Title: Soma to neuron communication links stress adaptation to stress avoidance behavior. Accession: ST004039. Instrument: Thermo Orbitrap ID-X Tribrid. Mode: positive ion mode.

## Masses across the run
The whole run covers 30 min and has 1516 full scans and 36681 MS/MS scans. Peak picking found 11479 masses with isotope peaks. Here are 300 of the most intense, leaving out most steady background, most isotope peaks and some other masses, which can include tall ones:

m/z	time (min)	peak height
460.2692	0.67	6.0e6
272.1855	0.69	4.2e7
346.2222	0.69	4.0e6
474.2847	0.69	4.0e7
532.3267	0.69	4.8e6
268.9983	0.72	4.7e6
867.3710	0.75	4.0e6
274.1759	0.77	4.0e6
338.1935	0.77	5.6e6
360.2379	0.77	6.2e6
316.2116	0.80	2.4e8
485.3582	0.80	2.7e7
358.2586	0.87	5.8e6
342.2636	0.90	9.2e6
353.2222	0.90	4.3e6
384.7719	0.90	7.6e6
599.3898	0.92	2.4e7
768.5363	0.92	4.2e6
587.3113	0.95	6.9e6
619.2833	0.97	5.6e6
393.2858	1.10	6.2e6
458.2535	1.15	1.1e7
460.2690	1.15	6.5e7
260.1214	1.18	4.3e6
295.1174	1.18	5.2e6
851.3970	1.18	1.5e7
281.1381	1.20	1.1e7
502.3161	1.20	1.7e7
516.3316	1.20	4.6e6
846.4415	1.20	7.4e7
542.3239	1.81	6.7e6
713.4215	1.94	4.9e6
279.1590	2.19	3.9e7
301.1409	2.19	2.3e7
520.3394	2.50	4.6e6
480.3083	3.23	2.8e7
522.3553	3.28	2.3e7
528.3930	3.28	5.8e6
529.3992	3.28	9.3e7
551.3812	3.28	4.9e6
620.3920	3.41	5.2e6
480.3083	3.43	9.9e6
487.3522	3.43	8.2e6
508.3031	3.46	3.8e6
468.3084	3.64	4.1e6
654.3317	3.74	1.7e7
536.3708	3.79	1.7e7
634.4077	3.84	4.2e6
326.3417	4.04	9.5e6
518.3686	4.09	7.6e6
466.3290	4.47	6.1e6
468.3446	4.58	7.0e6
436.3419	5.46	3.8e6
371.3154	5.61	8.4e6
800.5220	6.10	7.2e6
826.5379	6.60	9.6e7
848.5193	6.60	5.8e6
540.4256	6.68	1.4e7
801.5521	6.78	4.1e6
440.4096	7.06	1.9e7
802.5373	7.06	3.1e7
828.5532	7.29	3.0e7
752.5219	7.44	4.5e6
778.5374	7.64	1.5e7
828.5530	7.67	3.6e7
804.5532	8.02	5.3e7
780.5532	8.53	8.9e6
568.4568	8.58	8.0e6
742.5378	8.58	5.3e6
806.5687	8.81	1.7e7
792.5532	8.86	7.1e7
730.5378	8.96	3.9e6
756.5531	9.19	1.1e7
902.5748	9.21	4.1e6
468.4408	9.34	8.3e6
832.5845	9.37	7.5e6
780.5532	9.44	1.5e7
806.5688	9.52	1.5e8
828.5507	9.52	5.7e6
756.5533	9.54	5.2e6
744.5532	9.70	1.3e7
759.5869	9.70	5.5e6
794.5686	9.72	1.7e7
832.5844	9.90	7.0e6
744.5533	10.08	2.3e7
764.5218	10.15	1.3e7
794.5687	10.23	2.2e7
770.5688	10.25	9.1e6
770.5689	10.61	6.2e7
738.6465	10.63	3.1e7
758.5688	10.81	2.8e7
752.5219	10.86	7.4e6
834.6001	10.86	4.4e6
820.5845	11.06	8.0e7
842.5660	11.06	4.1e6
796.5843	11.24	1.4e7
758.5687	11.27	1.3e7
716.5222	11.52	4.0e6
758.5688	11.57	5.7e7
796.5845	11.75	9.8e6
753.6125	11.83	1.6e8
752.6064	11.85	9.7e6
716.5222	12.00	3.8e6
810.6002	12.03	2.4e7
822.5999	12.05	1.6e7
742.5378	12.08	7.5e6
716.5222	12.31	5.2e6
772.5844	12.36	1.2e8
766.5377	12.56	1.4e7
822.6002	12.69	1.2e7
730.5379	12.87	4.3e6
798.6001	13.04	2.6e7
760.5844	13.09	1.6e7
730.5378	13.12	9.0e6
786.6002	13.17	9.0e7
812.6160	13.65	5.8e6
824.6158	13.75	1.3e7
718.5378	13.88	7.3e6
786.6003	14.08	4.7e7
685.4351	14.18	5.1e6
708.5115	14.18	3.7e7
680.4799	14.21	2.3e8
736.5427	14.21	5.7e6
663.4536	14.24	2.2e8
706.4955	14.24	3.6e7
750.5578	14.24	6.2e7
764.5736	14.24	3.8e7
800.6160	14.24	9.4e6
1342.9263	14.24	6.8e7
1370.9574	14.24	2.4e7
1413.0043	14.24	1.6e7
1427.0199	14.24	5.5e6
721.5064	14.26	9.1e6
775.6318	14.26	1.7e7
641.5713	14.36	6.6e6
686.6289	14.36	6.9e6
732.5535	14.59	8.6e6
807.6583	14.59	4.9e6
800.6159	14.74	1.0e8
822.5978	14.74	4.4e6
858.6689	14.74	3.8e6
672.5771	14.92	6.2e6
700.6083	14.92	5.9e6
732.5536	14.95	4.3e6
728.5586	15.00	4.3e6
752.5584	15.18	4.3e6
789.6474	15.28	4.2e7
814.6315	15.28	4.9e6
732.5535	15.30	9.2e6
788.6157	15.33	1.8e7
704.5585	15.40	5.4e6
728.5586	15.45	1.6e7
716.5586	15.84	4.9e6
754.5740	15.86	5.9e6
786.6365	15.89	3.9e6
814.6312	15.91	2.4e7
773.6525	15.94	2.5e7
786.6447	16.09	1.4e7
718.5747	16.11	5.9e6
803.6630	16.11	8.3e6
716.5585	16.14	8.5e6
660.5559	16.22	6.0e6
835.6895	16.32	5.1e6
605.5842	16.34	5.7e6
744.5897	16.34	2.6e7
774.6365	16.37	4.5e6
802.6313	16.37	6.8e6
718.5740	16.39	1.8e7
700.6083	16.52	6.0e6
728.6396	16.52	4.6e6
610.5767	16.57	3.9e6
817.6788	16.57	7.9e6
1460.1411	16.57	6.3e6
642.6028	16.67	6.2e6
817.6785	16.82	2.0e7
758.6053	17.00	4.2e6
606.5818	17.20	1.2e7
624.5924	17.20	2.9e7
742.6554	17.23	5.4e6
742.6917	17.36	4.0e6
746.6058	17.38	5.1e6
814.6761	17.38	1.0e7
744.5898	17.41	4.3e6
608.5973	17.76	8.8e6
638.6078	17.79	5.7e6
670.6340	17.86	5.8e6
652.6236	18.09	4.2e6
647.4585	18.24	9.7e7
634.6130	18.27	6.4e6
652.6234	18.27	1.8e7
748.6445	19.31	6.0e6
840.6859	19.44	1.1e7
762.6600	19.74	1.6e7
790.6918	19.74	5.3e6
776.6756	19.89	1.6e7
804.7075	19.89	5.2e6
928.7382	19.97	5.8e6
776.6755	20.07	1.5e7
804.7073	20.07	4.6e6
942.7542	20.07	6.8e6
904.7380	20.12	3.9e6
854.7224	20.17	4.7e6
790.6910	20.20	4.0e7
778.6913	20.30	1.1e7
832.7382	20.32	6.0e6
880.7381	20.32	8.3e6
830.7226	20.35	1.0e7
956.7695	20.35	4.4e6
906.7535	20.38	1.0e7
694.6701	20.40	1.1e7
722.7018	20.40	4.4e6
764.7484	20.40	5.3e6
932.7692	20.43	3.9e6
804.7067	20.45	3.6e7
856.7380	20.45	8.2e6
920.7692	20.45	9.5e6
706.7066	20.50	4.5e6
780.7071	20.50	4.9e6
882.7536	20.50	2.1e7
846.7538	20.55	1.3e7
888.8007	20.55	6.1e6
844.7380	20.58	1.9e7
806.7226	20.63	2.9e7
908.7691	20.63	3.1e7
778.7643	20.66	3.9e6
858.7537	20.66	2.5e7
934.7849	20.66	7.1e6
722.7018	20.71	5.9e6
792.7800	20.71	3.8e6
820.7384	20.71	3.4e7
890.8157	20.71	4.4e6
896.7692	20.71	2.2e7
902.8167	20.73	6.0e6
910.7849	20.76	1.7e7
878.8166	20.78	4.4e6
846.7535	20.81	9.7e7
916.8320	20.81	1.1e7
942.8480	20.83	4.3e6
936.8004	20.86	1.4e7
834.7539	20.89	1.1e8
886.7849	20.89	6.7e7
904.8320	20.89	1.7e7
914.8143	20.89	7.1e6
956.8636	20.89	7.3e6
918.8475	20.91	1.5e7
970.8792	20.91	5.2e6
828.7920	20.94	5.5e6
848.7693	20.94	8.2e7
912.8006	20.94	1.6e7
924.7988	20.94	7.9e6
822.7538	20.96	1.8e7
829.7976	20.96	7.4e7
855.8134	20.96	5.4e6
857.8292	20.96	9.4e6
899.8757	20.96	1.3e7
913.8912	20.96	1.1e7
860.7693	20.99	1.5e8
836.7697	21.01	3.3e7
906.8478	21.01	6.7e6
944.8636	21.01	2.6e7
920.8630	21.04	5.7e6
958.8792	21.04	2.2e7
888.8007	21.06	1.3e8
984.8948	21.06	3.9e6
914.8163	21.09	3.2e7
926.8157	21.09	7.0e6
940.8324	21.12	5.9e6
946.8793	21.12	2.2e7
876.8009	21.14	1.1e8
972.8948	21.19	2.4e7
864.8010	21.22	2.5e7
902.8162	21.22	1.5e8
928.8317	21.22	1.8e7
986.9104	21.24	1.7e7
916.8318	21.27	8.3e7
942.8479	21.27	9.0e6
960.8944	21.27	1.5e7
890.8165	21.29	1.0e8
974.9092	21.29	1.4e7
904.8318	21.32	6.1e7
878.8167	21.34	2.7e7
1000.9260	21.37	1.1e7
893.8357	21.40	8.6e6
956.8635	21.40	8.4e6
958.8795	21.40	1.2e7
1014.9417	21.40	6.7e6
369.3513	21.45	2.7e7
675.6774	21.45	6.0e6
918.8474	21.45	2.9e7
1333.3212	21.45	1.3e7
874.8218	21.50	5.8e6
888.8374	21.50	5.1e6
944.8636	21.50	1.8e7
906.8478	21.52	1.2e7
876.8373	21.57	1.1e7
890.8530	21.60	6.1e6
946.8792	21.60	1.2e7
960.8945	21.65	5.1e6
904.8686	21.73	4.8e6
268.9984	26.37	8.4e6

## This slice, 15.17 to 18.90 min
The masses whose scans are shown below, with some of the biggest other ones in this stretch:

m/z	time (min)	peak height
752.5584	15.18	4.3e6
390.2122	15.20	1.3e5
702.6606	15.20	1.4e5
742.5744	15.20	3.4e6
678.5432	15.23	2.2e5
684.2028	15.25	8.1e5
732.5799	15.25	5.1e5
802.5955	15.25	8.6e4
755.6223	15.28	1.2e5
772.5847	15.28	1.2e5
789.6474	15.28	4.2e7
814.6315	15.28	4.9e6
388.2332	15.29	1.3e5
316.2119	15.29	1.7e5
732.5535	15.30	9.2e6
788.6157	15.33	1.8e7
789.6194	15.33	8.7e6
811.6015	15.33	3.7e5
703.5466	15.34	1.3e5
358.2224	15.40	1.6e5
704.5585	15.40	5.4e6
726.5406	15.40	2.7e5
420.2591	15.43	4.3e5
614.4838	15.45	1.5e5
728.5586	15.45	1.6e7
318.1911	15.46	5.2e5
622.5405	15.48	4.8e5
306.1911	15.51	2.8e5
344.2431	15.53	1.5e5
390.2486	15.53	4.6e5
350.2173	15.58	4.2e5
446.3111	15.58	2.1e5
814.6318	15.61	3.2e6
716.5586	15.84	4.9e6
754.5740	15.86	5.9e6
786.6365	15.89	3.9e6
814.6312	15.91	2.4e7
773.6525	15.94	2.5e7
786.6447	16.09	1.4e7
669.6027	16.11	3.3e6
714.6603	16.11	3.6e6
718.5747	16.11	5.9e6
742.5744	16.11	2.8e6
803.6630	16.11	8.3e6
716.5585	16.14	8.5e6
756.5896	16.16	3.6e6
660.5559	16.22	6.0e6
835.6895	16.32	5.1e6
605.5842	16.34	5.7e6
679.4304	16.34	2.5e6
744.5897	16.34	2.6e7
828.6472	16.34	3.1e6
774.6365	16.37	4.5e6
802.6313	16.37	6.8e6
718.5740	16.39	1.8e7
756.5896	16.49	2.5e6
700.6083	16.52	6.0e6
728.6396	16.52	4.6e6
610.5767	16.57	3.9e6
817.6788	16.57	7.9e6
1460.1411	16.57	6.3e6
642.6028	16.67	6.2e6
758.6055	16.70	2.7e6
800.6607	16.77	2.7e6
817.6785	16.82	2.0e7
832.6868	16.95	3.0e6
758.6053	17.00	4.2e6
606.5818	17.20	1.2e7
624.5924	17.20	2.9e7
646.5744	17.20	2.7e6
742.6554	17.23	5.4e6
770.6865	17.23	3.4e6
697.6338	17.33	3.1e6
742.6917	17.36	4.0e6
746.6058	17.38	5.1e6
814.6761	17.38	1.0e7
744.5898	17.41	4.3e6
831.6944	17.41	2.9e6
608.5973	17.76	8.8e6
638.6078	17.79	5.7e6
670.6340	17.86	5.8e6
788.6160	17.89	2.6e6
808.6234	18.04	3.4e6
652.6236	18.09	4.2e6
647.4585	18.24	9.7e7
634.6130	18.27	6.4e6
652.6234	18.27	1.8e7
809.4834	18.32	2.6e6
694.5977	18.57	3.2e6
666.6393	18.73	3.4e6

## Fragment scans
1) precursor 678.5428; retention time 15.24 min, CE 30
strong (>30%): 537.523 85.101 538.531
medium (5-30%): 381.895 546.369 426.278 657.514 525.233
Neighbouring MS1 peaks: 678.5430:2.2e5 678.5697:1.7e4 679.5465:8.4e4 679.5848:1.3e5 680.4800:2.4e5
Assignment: Best ion formula, uncertain: C37H77NO7P+.
Assigned peaks:
- 85.101: C6H13+
- 537.523: C35H69O3+

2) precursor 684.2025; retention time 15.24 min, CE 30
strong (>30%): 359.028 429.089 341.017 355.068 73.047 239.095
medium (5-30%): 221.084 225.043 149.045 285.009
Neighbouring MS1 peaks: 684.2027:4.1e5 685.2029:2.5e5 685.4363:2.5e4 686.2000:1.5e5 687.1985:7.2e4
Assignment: Reads as siloxane background ion.

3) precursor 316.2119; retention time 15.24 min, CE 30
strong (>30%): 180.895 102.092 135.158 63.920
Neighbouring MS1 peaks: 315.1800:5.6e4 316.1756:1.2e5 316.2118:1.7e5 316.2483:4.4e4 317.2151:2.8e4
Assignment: Best ion formula, uncertain: C16H30NO5+. This scan alone may not settle the call. Some main peaks are unassigned, so the spectrum may be mixed. The spectrum may be mixed.

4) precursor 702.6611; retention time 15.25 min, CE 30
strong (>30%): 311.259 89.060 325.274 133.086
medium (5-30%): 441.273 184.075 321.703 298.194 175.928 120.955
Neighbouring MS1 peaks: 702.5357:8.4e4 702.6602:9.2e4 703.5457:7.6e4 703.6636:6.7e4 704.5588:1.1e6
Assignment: Low-mass fragments fit 133.086 C6H13O3+, 89.060 C4H9O2+. Commonly read as 133.086 (polyethylene glycol unit), 89.060 (polyethylene glycol unit), though other structures fit. The spectrum may be mixed.

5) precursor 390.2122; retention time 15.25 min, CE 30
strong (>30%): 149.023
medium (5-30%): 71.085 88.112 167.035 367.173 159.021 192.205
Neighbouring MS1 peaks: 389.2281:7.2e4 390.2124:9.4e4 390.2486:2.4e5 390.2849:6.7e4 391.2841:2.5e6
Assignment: Low-mass fragments fit 88.112 C5H14N+, 71.085 C5H11+. The spectrum may be mixed.

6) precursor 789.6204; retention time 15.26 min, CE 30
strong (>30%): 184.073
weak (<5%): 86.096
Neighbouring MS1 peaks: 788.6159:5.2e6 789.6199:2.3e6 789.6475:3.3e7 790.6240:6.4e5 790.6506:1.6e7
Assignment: Lipid PC 36:1 (C44H86NO8P, [M+H]+); chains and positions are not fixed. The selected precursor is its M+1 isotope peak. The spectrum may be mixed.

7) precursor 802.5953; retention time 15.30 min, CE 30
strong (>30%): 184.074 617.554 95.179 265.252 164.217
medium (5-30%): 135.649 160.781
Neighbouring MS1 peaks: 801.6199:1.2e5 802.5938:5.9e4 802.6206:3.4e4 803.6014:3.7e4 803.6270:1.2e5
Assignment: A weak lead: PC 36:2;O, C44H84NO9P, [M+H]+.

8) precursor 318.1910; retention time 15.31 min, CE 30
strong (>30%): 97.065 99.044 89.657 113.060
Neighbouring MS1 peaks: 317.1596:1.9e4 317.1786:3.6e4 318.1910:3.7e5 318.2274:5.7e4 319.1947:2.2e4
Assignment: C15H28NO6+; most likely C15H24O6 as [M+NH4]+. No structure assigned.
Assigned peaks:
- 97.065: C6H9O+
- 99.044: C5H7O2+
- 113.060: C6H9O2+

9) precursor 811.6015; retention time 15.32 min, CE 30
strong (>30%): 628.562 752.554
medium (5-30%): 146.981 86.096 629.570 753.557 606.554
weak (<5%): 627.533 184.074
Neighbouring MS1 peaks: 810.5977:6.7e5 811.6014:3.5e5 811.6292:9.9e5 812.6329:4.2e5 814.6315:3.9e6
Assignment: The ion is C44H86NNaO8P+. The selected precursor is its M+1 isotope peak. The spectrum may be mixed.

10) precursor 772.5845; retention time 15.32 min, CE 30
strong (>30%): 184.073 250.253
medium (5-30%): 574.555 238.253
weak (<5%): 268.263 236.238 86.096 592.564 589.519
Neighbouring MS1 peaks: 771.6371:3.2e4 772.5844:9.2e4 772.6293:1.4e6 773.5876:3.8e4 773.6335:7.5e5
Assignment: C43H83NO8P+; most likely C43H82NO8P as [M+H]+. No structure assigned. Likely class: Glycerophospholipids.
Assigned peaks:
- 184.073: C5H15NO4P+
- 238.253: C16H32N+
- 250.253: C17H32N+
- 574.555: C38H72NO2+

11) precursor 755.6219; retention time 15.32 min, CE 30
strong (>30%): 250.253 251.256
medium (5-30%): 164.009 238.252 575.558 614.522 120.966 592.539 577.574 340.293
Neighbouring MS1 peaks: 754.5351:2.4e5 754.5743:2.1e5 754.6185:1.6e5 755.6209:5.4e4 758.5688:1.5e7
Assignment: The ion is C44H84NO8+. The selected precursor is its M+1 isotope peak. The spectrum may be mixed.

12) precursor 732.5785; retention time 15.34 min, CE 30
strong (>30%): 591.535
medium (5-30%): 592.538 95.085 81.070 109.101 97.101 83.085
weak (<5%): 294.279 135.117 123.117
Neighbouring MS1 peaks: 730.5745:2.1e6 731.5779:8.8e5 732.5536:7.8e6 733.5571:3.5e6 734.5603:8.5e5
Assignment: Formula candidates: C44H78NO7+, score 0.26. Low-mass fragments fit 109.101 C8H13+, 97.101 C7H13+, 95.085 C7H11+, 83.085 C6H11+, 81.070 C6H9+. The spectrum may be mixed.

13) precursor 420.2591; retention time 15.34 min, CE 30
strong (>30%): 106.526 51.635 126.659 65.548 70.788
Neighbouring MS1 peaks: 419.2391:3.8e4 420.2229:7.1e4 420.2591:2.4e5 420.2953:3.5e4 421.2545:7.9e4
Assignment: Best ion formula, uncertain: C20H38NO8+. This scan alone may not settle the call. Some main peaks are unassigned, so the spectrum may be mixed.

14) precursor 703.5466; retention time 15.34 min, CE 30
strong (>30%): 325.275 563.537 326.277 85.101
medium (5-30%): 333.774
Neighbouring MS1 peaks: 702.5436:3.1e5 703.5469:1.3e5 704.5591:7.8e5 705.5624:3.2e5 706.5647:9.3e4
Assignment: The ion is C39H77NO7P+. Likely class: Glycerophospholipids. The selected precursor is its M+1 isotope peak.

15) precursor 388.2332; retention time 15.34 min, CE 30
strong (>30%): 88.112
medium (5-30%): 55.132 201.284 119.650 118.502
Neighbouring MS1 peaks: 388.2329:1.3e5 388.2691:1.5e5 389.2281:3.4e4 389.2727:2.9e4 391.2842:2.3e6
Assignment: Best ion formula, uncertain: C19H34NO7+. This ion alone may not settle the call. The spectrum may be mixed.
Assigned peaks:
- 88.112: C5H14N+

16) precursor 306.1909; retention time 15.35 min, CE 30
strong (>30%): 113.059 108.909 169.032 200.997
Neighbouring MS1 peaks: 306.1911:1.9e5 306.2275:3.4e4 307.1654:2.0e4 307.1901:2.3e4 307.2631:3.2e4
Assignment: Best ion formula, uncertain: C14H28NO6+. Some main peaks are unassigned, so the spectrum may be mixed.

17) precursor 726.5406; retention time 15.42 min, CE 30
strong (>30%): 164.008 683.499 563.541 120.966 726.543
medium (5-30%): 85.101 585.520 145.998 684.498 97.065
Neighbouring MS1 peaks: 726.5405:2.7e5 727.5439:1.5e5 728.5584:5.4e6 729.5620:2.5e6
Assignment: C39H78NNaO7P+; most likely C39H78NO7P as [M+Na]+. No structure assigned. Likely class: Glycerophospholipids.
Assigned peaks:
- 85.101: C6H13+
- 97.065: C6H9O+
- 145.998: C2H6NNaO3P+
- 164.008: C2H8NNaO4P+
- 585.520: C37H70NaO3+
- 683.499: C37H73NaO7P+
- 726.543: C39H78NNaO7P+ precursor

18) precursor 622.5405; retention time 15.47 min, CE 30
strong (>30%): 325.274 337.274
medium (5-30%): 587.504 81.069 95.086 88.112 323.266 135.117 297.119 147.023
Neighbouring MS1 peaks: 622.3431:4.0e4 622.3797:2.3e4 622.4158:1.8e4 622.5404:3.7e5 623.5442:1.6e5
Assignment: The ion is C38H72NO5+. Likely class: Glycerolipids.
Assigned peaks:
- 81.069: C6H9+
- 95.086: C7H11+
- 135.117: C10H15+
- 325.274: C20H37O3+
- 337.274: C21H37O3+
- 587.504: C38H67O4+

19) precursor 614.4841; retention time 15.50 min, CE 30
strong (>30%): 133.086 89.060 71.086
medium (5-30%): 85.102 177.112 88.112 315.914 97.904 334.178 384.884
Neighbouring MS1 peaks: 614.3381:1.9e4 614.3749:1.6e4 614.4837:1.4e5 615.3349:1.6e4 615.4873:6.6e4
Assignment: C31H68NO10+; most likely C31H64O10 as [M+NH4]+. No structure assigned. Likely class: Organooxygen compounds.
Ranked candidates for C31H64O10 [M+NH4]+:
- CCCCCCCCCCCCCOCCOCCOCCOCCOCCOCCOCCOCCOCCO: 46%
- not listed: 54%
Assigned peaks:
- 71.086: C5H11+
- 85.102: C6H13+
- 89.060: C4H9O2+
- 133.086: C6H13O3+
- 177.112: C8H17O4+

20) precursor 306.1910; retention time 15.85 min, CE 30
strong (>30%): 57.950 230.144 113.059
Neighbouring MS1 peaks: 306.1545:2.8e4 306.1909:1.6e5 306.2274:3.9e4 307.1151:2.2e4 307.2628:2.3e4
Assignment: Best ion formula, uncertain: C14H28NO6+. This ion alone may not settle the call.

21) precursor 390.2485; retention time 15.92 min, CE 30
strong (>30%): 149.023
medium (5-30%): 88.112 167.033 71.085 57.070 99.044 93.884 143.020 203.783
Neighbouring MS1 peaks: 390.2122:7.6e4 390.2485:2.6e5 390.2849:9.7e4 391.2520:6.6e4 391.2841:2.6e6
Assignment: Low-mass fragments fit 88.112 C5H14N+, 71.085 C5H11+, 57.070 C4H9+.

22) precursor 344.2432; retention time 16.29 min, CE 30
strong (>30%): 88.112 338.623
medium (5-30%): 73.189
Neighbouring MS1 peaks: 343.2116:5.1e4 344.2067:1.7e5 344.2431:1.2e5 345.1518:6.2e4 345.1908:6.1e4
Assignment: The ion is C18H34NO5+. This scan alone may not settle the call. The spectrum may be mixed.
Assigned peaks:
- 88.112: C5H14N+

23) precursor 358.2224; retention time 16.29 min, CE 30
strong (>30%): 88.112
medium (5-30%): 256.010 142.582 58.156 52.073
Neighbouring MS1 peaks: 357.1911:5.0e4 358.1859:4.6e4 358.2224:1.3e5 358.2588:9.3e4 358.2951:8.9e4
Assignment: Best ion formula, uncertain: C18H32NO6+. This ion alone may not settle the call. Some main peaks are unassigned, so the spectrum may be mixed. The spectrum may be mixed.

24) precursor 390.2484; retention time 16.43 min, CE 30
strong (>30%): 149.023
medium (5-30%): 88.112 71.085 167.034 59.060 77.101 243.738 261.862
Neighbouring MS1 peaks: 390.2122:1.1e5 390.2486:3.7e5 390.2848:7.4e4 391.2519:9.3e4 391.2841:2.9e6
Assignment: Low-mass fragments fit 88.112 C5H14N+, 71.085 C5H11+, 59.060 C2H7N2+.

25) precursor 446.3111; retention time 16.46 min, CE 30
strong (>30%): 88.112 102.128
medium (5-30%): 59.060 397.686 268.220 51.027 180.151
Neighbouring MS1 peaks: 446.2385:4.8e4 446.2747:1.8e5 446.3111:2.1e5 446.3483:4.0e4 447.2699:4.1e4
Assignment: Low-mass fragments fit 88.112 C5H14N+, 59.060 C2H7N2+. The spectrum may be mixed.

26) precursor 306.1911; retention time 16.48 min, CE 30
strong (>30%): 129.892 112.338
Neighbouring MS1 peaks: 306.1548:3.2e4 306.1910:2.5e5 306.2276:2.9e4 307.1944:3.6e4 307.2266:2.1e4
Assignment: Best ion formula, uncertain: C14H28NO6+. This scan alone may not settle the call. Some main peaks are unassigned, so the spectrum may be mixed.

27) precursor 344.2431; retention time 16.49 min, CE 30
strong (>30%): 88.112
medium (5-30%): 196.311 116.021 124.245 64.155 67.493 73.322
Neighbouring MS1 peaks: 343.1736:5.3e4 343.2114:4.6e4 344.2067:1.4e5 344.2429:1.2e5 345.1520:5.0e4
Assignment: The ion is C18H34NO5+. This scan alone may not settle the call. Some main peaks are unassigned, so the spectrum may be mixed. The spectrum may be mixed.

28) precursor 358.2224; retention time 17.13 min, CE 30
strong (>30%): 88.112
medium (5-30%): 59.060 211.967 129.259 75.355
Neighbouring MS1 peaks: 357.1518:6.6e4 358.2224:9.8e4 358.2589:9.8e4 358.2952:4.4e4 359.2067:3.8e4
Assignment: Best ion formula, uncertain: C18H32NO6+. This ion alone may not settle the call. The spectrum may be mixed.
Assigned peaks:
- 88.112: C5H14N+

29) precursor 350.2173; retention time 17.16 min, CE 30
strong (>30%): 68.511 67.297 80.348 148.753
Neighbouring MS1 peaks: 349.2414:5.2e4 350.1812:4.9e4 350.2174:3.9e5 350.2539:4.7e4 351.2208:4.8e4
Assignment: Best ion formula, uncertain: C16H32NO7+. This ion alone may not settle the call. Some main peaks are unassigned, so the spectrum may be mixed.

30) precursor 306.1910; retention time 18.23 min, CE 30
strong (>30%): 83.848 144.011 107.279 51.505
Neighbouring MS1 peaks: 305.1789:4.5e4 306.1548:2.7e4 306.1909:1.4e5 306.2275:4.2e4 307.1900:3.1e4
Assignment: Best ion formula, uncertain: C14H28NO6+. This ion alone may not settle the call. Some main peaks are unassigned, so the spectrum may be mixed.

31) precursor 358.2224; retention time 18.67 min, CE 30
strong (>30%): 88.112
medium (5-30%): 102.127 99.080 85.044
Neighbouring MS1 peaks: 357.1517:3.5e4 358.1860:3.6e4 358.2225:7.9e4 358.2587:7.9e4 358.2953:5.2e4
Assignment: Best ion formula, uncertain: C18H32NO6+. This scan alone may not settle the call. The spectrum may be mixed.
Assigned peaks:
- 88.112: C5H14N+
- 99.080: C6H11O+
- 102.127: C6H16N+

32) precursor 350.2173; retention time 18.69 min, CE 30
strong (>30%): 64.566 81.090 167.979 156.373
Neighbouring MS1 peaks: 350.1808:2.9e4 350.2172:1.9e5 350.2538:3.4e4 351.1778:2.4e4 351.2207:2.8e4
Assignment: The ion is C16H32NO7+. This scan alone may not settle the call. Some main peaks are unassigned, so the spectrum may be mixed.

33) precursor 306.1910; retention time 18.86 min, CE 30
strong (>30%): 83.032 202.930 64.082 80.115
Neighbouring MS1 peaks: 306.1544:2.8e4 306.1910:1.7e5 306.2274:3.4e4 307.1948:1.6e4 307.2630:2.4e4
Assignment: Best ion formula, uncertain: C14H28NO6+. This scan alone may not settle the call. Some main peaks are unassigned, so the spectrum may be mixed.

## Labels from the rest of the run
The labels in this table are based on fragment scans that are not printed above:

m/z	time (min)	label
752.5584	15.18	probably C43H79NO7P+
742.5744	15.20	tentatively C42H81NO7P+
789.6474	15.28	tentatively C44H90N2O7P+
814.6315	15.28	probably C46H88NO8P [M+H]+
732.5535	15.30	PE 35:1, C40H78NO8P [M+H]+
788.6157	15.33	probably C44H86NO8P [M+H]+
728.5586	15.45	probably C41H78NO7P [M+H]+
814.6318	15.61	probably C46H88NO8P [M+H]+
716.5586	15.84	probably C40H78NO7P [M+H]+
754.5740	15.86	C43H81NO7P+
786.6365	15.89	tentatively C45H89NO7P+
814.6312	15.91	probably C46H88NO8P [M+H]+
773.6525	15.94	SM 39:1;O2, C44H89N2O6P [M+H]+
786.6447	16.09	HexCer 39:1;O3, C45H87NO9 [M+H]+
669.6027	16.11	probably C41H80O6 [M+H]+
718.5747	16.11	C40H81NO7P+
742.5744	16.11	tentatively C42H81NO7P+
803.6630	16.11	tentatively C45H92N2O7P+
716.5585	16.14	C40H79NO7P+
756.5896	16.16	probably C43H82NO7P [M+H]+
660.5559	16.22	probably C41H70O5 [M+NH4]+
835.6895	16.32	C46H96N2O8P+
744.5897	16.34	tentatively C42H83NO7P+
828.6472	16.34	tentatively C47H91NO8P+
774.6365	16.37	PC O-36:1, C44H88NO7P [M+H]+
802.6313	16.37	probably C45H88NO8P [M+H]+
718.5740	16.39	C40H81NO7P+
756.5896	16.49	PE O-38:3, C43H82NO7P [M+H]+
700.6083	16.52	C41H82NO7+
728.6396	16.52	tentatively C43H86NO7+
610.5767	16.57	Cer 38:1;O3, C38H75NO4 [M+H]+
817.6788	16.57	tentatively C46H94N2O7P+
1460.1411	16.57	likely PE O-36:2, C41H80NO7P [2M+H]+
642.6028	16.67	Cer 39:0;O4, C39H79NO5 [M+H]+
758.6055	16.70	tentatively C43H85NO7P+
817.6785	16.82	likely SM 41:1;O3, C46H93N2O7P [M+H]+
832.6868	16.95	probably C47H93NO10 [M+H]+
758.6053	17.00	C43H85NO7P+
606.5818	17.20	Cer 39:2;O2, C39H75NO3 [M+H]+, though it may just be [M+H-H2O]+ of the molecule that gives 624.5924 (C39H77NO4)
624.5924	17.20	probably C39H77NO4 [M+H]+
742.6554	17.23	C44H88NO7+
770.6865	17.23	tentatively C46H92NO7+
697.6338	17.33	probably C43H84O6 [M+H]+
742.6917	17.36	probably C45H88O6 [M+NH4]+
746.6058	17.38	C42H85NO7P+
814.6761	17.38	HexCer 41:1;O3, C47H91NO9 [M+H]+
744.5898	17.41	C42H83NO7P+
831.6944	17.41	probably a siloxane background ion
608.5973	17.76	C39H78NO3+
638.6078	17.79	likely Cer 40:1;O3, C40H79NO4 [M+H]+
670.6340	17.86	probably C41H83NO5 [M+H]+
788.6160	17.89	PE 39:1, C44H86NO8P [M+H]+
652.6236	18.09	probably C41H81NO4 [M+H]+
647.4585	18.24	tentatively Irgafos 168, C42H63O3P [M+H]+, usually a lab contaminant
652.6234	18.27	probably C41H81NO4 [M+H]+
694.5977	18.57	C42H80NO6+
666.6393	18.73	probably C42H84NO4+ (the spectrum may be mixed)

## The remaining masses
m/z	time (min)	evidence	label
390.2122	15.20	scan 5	unlabelled
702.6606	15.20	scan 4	unlabelled
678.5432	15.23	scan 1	tentatively C37H77NO7P+
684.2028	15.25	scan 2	probably a siloxane background ion
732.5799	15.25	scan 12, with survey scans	probably an isotope peak of 730.5743
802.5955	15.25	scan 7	tentatively PC 36:2;O, C44H84NO9P [M+H]+
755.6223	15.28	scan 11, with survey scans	probably an isotope peak of 754.6188
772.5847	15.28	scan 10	probably C43H82NO8P [M+H]+
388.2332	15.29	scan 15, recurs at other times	tentatively C19H34NO7+ (the spectrum may be mixed) (perhaps background, or a peak's tail)
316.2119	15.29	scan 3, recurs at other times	tentatively C16H30NO5+ (the spectrum may be mixed) (perhaps background, or a peak's tail)
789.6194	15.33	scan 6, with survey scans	probably an isotope peak of 788.6157
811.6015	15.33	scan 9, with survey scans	probably an isotope peak of 810.5978
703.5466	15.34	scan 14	perhaps an isotope peak of C39H77NO7P+
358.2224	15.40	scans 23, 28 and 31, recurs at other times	tentatively C18H32NO6+ (the spectrum may be mixed) (perhaps background, or a peak's tail)
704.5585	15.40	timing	probably [M+H]+ of the molecule that gives 726.5406 (C39H78NO7P)
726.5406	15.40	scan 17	probably C39H78NO7P [M+Na]+
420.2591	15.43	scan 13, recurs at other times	tentatively C20H38NO8+ (the spectrum may be mixed) (perhaps background, or a peak's tail)
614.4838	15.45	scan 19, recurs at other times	probably C31H64O10 [M+NH4]+ (perhaps background, or a peak's tail)
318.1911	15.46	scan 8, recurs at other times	probably C15H24O6 [M+NH4]+ (perhaps background, or a peak's tail)
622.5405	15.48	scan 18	C38H72NO5+
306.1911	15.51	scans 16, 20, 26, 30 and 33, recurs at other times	tentatively C14H28NO6+ (the spectrum may be mixed) (perhaps background, or a peak's tail)
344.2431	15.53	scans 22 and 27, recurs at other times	probably C18H34NO5+ (the spectrum may be mixed) (perhaps background, or a peak's tail)
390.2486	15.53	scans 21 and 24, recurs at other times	unlabelled (perhaps background, or a peak's tail)
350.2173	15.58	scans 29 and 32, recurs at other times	tentatively C16H32NO7+ (the spectrum may be mixed) (perhaps background, or a peak's tail)
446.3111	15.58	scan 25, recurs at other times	unlabelled (perhaps background, or a peak's tail)
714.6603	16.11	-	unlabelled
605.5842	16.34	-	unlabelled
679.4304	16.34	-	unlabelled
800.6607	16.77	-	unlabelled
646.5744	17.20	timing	probably [M+Na]+ of the molecule that gives 624.5924 (C39H77NO4)
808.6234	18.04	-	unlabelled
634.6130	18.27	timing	probably [M+H-H2O]+ of the molecule that gives 652.6234 (C41H81NO4)
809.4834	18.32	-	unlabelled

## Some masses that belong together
- At 15.40 min, 2 masses probably come from one molecule, C39H78NO7P: 726.5406 [M+Na]+ and 704.5585 [M+H]+.
- At 17.20 min, 2 masses probably come from one molecule, C39H77NO4: 624.5924 [M+H]+ and 646.5744 [M+Na]+.
- At 18.27 min, 2 masses probably come from one molecule, C41H81NO4: 652.6234 [M+H]+ and 634.6130 [M+H-H2O]+.